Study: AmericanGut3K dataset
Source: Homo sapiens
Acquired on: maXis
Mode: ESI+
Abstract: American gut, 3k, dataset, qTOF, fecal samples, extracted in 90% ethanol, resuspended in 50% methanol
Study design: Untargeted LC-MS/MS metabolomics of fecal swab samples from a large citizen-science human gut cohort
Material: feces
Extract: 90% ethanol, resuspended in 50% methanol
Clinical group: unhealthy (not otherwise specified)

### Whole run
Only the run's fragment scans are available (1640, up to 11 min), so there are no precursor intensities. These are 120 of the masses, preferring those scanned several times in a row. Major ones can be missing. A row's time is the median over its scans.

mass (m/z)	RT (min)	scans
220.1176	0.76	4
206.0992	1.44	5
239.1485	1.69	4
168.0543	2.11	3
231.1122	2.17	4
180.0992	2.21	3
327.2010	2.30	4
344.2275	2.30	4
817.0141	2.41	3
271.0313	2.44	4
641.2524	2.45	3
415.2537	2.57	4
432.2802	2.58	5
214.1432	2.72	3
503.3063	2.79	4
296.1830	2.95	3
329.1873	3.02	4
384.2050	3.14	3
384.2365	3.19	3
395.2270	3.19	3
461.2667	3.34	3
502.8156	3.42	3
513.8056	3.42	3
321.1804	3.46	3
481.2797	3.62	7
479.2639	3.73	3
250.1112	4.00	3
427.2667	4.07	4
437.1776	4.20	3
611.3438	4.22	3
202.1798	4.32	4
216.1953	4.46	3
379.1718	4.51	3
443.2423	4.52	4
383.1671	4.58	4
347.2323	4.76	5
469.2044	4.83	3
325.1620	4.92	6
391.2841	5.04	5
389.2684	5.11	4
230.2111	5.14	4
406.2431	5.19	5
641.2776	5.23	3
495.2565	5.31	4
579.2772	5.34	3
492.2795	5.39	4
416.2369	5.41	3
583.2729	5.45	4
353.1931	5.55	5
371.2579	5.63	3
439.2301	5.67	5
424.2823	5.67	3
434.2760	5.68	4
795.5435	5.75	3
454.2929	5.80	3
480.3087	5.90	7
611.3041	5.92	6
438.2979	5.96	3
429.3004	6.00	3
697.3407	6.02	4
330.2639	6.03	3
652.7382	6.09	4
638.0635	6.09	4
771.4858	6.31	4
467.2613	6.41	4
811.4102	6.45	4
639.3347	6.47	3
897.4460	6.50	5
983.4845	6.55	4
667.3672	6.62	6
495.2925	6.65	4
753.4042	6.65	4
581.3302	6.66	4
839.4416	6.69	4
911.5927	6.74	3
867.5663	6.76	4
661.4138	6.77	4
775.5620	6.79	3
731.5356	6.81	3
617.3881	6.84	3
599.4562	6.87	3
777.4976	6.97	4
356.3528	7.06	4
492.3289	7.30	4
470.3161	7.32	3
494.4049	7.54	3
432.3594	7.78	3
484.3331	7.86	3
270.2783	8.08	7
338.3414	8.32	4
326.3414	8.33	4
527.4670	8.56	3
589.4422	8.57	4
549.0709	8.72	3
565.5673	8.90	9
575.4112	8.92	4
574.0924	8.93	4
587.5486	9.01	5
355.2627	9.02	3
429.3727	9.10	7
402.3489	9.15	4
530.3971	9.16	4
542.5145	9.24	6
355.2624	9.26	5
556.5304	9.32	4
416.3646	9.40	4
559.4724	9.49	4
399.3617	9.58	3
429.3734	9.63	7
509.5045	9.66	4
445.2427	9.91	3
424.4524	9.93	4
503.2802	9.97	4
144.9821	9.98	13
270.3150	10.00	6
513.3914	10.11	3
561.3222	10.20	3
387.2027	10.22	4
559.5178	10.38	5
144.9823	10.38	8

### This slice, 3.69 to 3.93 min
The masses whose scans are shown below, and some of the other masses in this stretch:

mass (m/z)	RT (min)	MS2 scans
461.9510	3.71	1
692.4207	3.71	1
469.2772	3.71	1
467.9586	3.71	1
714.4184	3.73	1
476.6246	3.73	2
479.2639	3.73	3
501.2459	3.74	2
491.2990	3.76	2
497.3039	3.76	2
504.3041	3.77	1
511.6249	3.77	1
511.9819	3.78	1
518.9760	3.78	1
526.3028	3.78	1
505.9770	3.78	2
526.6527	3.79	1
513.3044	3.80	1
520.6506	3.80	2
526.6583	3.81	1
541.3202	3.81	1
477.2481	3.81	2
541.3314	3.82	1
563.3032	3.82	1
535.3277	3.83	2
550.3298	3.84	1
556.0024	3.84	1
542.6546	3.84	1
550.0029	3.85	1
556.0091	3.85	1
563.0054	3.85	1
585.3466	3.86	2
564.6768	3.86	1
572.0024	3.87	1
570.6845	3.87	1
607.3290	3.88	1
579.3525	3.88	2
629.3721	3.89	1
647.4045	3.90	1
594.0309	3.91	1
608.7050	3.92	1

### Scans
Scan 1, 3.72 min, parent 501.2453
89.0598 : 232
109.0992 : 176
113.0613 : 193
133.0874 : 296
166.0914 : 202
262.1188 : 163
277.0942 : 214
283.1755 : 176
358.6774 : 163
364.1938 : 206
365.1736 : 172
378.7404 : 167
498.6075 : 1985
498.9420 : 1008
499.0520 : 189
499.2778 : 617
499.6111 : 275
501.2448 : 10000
Ion formula C26H38NaO8+; adduct and structure open. This ion alone may not settle the call.

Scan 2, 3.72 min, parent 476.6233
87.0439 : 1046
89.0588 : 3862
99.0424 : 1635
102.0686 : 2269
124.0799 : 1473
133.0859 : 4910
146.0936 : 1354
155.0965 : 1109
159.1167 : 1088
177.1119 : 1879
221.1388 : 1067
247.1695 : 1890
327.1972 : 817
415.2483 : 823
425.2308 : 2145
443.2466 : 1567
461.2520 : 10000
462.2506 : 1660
Low-mass fragments fit 159.1167 C12H15+, 133.0859 C6H13O3+, 89.0588 C4H9O2+, 87.0439 C4H7O2+. Possible markers: 133.0859 (polyethylene glycol unit), 89.0588 (polyethylene glycol unit). Formula: undetermined. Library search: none.

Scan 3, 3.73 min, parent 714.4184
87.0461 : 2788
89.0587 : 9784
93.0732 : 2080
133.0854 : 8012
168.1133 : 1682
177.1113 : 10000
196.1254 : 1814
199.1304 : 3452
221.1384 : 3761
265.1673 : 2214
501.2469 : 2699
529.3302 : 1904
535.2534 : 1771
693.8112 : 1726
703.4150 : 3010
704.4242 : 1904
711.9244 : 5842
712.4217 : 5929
Low-mass fragments fit 89.0587 C4H9O2+. Possible markers: 89.0587 (polyethylene glycol unit). Formula: undetermined. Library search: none.

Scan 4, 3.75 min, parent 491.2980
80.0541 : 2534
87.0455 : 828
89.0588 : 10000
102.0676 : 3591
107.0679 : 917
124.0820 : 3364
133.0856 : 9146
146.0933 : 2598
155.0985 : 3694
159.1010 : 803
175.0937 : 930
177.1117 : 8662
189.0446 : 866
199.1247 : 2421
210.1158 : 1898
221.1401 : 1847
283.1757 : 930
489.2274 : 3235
Tentative composition C28H43O7+. A better scan would help confirm this.
Assigned peaks: 159.1010 = C8H15O3+ | 283.1757 = C12H27O7+

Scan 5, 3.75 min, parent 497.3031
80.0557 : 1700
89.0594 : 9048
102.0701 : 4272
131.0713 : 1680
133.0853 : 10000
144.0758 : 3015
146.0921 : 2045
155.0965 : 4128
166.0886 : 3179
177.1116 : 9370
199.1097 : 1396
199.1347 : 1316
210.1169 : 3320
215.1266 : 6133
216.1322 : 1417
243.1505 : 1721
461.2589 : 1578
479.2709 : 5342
Low-mass fragments fit 144.0758 C5H10N3O2+, 89.0594 C4H9O2+. Possible markers: 89.0594 (polyethylene glycol unit). Formula: undetermined. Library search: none.

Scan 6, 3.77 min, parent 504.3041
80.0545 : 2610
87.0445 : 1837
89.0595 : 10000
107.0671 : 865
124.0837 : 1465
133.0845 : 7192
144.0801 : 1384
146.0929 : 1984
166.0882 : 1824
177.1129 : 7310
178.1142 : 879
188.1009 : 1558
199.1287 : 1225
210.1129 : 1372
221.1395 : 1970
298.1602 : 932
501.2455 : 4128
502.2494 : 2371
Tentative composition C21H46NO12+. A better scan would help confirm this.

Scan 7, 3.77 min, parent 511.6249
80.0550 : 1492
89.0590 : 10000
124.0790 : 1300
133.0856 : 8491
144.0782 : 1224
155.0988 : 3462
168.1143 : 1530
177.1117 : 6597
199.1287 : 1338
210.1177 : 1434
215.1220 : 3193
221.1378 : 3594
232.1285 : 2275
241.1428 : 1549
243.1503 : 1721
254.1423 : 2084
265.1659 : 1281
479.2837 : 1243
Low-mass fragments fit 89.0590 C4H9O2+. Possible markers: 89.0590 (polyethylene glycol unit). Formula: undetermined. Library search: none.

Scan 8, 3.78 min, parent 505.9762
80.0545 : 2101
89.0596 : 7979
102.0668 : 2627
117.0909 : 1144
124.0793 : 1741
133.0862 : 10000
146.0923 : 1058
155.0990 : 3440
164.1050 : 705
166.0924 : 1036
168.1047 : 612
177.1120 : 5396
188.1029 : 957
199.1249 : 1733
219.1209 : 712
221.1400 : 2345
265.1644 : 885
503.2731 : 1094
Low-mass fragments fit 133.0862 C6H13O3+, 89.0596 C4H9O2+. Possible markers: 133.0862 (polyethylene glycol unit), 89.0596 (polyethylene glycol unit). Formula: undetermined. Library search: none.

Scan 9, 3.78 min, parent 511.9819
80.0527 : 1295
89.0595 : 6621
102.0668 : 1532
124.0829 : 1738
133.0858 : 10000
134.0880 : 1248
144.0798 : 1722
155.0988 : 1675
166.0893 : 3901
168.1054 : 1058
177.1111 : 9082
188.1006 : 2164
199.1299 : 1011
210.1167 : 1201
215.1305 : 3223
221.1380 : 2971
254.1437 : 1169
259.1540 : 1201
Low-mass fragments fit 144.0798 C10H10N+, 89.0595 C4H9O2+. Possible markers: 89.0595 (polyethylene glycol unit). Formula: undetermined. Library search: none.

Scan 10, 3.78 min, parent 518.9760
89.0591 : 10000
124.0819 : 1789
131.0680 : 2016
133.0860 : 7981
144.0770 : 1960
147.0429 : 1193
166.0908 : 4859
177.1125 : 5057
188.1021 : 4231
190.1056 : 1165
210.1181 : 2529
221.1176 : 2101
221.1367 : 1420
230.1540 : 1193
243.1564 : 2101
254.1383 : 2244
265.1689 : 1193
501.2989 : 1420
Low-mass fragments fit 133.0860 C6H13O3+, 89.0591 C4H9O2+. Possible markers: 133.0860 (polyethylene glycol unit), 89.0591 (polyethylene glycol unit). Formula: undetermined. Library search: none.

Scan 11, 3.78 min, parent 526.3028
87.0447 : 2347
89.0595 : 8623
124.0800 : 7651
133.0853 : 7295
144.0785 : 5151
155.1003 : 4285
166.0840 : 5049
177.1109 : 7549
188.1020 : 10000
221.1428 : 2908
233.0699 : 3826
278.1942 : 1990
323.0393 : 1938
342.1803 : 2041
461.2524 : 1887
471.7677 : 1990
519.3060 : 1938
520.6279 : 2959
Low-mass fragments fit 89.0595 C4H9O2+, 87.0447 C4H7O2+. Possible markers: 89.0595 (polyethylene glycol unit). Formula: undetermined. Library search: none.

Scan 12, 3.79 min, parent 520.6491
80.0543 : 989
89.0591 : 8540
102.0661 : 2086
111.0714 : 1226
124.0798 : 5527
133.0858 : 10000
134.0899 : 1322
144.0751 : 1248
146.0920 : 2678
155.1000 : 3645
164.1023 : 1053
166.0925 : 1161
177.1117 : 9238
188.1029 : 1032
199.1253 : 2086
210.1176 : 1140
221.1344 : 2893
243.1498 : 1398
Low-mass fragments fit 89.0591 C4H9O2+. Possible markers: 89.0591 (polyethylene glycol unit). Formula: undetermined. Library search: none.

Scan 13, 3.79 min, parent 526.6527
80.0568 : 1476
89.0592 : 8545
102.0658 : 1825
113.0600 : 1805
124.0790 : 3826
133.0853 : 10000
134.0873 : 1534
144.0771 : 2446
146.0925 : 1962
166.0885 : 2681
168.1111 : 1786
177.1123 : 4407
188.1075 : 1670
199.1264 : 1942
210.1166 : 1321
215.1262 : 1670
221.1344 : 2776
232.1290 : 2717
Low-mass fragments fit 113.0600 C6H9O2+, 89.0592 C4H9O2+. Possible markers: 89.0592 (polyethylene glycol unit). Formula: undetermined. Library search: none.

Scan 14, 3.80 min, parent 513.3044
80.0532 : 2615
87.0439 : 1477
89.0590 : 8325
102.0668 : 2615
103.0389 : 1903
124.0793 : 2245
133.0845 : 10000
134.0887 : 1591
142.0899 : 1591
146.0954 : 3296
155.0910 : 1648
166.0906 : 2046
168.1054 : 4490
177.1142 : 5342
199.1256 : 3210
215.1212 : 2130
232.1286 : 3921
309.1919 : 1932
Low-mass fragments fit 146.0954 C10H12N+, 103.0389 C4H7O3+, 89.0590 C4H9O2+, 87.0439 C4H7O2+. Possible markers: 89.0590 (polyethylene glycol unit). Formula: undetermined. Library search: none.

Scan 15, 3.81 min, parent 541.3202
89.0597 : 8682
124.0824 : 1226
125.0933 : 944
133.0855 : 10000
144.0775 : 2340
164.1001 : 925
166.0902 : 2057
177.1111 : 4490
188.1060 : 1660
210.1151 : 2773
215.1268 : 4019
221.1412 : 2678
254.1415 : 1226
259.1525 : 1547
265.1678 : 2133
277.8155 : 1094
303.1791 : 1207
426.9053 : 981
Likely formula C25H48O12 ([M+H]+, ion C25H49O12+). A better scan would help confirm this.
Candidates for C25H48O12 [M+H]+, with the chance of each: 0.15 O=C(O)CCCCCCCC(=O)OCCOCCOCCOCCOCCOCCOCCOCCO (in silico) | 0.85 none of these
Assigned peaks: 89.0597 = C4H9O2+ | 133.0855 = C6H13O3+ | 177.1111 = C8H17O4+ | 215.1268 = C11H19O4+ | 259.1525 = C13H23O5+ | 303.1791 = C15H27O6+

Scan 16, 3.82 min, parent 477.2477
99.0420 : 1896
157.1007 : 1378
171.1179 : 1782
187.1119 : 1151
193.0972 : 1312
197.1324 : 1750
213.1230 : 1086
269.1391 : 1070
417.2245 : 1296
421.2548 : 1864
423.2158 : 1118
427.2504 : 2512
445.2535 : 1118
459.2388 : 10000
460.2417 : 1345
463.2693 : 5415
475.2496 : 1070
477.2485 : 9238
Tentative composition C26H37O8+. A better scan would help confirm this.
Assigned peaks: 157.1007 = C12H13+ | 187.1119 = C13H15O+ | 197.1324 = C15H17+ | 269.1391 = C14H21O5+ | 417.2245 = C24H33O6+ | 421.2548 = C24H37O6+ | 423.2158 = C26H31O5+ | 459.2388 = C26H35O7+ | 477.2485 = precursor

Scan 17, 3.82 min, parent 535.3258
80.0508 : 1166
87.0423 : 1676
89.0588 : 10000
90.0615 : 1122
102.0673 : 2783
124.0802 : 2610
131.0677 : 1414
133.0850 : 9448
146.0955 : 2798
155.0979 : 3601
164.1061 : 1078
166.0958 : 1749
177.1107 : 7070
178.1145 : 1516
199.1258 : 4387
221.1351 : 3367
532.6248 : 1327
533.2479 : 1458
Low-mass fragments fit 146.0955 C10H12N+, 89.0588 C4H9O2+. Possible markers: 89.0588 (polyethylene glycol unit). Formula: undetermined. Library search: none.

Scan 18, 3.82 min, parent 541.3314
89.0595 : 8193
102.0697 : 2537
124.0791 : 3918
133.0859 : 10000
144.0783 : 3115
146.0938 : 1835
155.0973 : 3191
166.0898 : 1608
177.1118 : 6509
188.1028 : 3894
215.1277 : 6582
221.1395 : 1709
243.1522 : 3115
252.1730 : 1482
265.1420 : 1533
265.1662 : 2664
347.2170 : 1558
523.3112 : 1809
Low-mass fragments fit 133.0859 C6H13O3+, 89.0595 C4H9O2+. Possible markers: 133.0859 (polyethylene glycol unit), 89.0595 (polyethylene glycol unit). Formula: undetermined. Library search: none.

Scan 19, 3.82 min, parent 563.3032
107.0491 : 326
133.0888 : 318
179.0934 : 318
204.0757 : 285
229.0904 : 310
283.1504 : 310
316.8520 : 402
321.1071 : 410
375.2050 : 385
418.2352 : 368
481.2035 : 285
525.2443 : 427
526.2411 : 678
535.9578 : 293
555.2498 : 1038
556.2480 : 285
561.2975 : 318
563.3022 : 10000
Comes out with scan 15, and together they fit one molecule, C25H48O12, as [M+H]+ there and [M+Na]+ here. Without that clue: Tentative composition C27H47O12+. A better scan would help confirm this.

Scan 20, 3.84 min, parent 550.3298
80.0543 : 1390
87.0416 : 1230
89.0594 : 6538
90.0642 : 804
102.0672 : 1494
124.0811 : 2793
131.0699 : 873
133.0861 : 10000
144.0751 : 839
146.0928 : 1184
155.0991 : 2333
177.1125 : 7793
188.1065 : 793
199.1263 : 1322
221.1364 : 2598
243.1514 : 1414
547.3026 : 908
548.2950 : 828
Low-mass fragments fit 133.0861 C6H13O3+, 89.0594 C4H9O2+. Possible markers: 133.0861 (polyethylene glycol unit), 89.0594 (polyethylene glycol unit). Formula: undetermined. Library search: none.

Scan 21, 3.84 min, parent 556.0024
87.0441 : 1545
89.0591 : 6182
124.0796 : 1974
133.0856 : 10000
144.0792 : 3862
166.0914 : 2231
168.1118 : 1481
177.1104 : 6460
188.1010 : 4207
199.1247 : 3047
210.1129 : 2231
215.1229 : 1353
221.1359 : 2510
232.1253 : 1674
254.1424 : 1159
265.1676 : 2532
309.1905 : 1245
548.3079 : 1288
Low-mass fragments fit 89.0591 C4H9O2+, 87.0441 C4H7O2+. Possible markers: 89.0591 (polyethylene glycol unit). Formula: undetermined. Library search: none.

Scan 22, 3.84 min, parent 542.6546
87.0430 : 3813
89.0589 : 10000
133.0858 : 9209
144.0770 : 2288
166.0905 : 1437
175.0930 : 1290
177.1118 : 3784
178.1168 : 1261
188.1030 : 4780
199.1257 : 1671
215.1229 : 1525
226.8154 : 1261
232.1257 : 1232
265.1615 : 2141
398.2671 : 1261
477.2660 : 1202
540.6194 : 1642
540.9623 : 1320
Low-mass fragments fit 89.0589 C4H9O2+, 87.0430 C4H7O2+. Possible markers: 89.0589 (polyethylene glycol unit). Formula: undetermined. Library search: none.

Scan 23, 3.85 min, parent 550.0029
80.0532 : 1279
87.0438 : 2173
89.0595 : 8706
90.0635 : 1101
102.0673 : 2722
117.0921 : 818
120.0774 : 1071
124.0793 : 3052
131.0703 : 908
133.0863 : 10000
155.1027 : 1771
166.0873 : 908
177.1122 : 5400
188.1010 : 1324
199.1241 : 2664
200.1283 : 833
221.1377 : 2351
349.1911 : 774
Low-mass fragments fit 133.0863 C6H13O3+, 131.0703 C6H11O3+, 89.0595 C4H9O2+, 87.0438 C4H7O2+. Possible markers: 133.0863 (polyethylene glycol unit), 89.0595 (polyethylene glycol unit). Formula: undetermined. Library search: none.

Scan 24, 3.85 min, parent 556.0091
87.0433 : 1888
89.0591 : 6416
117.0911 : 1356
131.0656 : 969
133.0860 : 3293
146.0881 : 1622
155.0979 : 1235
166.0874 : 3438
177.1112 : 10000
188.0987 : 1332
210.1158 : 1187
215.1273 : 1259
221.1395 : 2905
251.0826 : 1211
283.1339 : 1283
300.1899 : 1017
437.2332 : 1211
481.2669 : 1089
Low-mass fragments fit 133.0860 C6H13O3+, 117.0911 C6H13O2+, 89.0591 C4H9O2+, 87.0433 C4H7O2+. Possible markers: 133.0860 (polyethylene glycol unit), 89.0591 (polyethylene glycol unit). Formula: undetermined. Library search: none.

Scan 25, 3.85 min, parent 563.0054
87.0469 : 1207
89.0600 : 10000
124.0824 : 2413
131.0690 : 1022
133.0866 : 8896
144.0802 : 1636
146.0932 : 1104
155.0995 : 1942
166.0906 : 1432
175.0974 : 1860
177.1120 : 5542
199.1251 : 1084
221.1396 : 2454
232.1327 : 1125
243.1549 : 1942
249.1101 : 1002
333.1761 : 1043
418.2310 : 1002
Low-mass fragments fit 144.0802 C10H10N+, 133.0866 C6H13O3+, 89.0600 C4H9O2+. Possible markers: 133.0866 (polyethylene glycol unit), 89.0600 (polyethylene glycol unit). Formula: undetermined. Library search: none.

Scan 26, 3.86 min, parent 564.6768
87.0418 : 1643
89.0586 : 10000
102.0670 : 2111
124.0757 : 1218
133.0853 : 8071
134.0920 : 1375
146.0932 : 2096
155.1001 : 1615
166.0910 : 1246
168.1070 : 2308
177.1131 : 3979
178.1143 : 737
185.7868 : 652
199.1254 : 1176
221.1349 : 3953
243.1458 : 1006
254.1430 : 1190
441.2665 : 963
Low-mass fragments fit 124.0757 C7H10NO+, 89.0586 C4H9O2+. Possible markers: 89.0586 (polyethylene glycol unit). Formula: undetermined. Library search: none.

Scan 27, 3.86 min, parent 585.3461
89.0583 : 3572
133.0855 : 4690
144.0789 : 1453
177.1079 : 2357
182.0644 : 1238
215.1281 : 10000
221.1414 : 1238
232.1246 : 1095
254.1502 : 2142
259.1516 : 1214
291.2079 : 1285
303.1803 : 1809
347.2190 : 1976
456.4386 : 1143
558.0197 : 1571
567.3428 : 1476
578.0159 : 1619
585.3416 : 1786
Tentatively C#CCOCCOCCOCCOCCOCCOCCOCCOCCOCCOCCOCCOCCO (C27H52O13, [M+H]+).

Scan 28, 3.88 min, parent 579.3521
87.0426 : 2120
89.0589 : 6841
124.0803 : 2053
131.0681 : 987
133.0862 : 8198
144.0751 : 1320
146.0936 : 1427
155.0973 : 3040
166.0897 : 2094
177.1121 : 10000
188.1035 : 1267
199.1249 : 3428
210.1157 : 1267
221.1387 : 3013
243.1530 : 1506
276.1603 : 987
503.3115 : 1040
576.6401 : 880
Tentative composition C32H51O9+. A better scan would help confirm this.

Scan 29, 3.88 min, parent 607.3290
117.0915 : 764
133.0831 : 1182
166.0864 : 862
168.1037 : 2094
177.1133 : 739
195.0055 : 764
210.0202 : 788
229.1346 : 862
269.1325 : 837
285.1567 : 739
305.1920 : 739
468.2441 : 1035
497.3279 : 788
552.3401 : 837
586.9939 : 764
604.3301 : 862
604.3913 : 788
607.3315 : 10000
Elutes with scan 27, and the two masses fit one molecule, C27H52O13, as [M+H]+ there and [M+Na]+ here. Without that clue: Tentative composition C29H51O13+. A better scan would help confirm this.

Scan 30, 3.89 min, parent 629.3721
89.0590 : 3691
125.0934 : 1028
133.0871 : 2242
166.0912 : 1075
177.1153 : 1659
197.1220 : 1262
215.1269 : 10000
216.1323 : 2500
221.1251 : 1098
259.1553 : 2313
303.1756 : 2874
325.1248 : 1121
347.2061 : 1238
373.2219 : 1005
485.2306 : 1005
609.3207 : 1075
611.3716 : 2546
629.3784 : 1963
Tentative composition C29H57O14+. A better scan would help confirm this.

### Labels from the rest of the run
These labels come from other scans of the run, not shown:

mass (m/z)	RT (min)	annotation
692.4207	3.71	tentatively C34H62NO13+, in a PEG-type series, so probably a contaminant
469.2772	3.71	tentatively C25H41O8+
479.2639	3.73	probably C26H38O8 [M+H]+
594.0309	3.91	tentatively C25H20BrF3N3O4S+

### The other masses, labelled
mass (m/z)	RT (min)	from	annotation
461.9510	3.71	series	probably a PEG-type polymer or detergent, one of a series 44.026 Da apart in neutral mass
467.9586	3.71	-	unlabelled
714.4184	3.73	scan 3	unlabelled
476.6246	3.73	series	probably a PEG-type polymer or detergent, one of a series 44.026 Da apart in neutral mass
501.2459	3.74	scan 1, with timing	probably [M+Na]+ of the molecule that gives 479.2639 (C26H38O8)
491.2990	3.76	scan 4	tentatively C28H43O7+, in a PEG-type series, so probably a contaminant
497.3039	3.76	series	probably a PEG-type polymer or detergent, one of a series 44.026 Da apart in neutral mass
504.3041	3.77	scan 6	tentatively C21H46NO12+
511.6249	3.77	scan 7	unlabelled
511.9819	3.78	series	probably a PEG-type polymer or detergent, one of a series 44.026 Da apart in neutral mass
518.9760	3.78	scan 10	unlabelled
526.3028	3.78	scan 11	unlabelled
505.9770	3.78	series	probably a PEG-type polymer or detergent, one of a series 44.026 Da apart in neutral mass
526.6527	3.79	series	probably a PEG-type polymer or detergent, one of a series 44.026 Da apart in neutral mass
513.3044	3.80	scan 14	unlabelled
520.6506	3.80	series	probably a PEG-type polymer or detergent, one of a series 44.026 Da apart in neutral mass
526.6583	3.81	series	probably a PEG-type polymer or detergent, one of a series 44.026 Da apart in neutral mass
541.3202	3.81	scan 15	probably C25H48O12 [M+H]+
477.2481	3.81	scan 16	tentatively C26H37O8+
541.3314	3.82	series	probably a PEG-type polymer or detergent, one of a series 44.026 Da apart in neutral mass
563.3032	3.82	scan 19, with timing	tentatively C27H47O12+, though it may just be [M+Na]+ of the molecule that gives 541.3202 (C25H48O12)
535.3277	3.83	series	probably a PEG-type polymer or detergent, one of a series 44.026 Da apart in neutral mass
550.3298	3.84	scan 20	unlabelled
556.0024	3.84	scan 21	unlabelled
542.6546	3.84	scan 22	unlabelled
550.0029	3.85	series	probably a PEG-type polymer or detergent, one of a series 44.026 Da apart in neutral mass
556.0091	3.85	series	probably a PEG-type polymer or detergent, one of a series 44.026 Da apart in neutral mass
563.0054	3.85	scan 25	unlabelled
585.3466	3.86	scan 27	tentatively C#CCOCCOCCOCCOCCOCCOCCOCCOCCOCCOCCOCCOCCO, C27H52O13 [M+H]+, usually a lab contaminant
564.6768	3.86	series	probably a PEG-type polymer or detergent, one of a series 44.026 Da apart in neutral mass
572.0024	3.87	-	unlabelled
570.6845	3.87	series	probably a PEG-type polymer or detergent, one of a series 44.026 Da apart in neutral mass
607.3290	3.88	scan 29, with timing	tentatively C29H51O13+, though it may just be [M+Na]+ of the molecule that gives 585.3466 (tentatively C#CCOCCOCCOCCOCCOCCOCCOCCOCCOCCOCCOCCOCCO), usually a lab contaminant
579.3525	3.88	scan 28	tentatively C32H51O9+, in a PEG-type series, so probably a contaminant
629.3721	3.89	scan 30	tentatively C29H57O14+
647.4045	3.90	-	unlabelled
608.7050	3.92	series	probably a PEG-type polymer or detergent, one of a series 44.026 Da apart in neutral mass

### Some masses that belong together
- At 3.73 min, 2 masses probably come from one molecule, C26H38O8: 479.2639 [M+H]+ and 501.2459 [M+Na]+.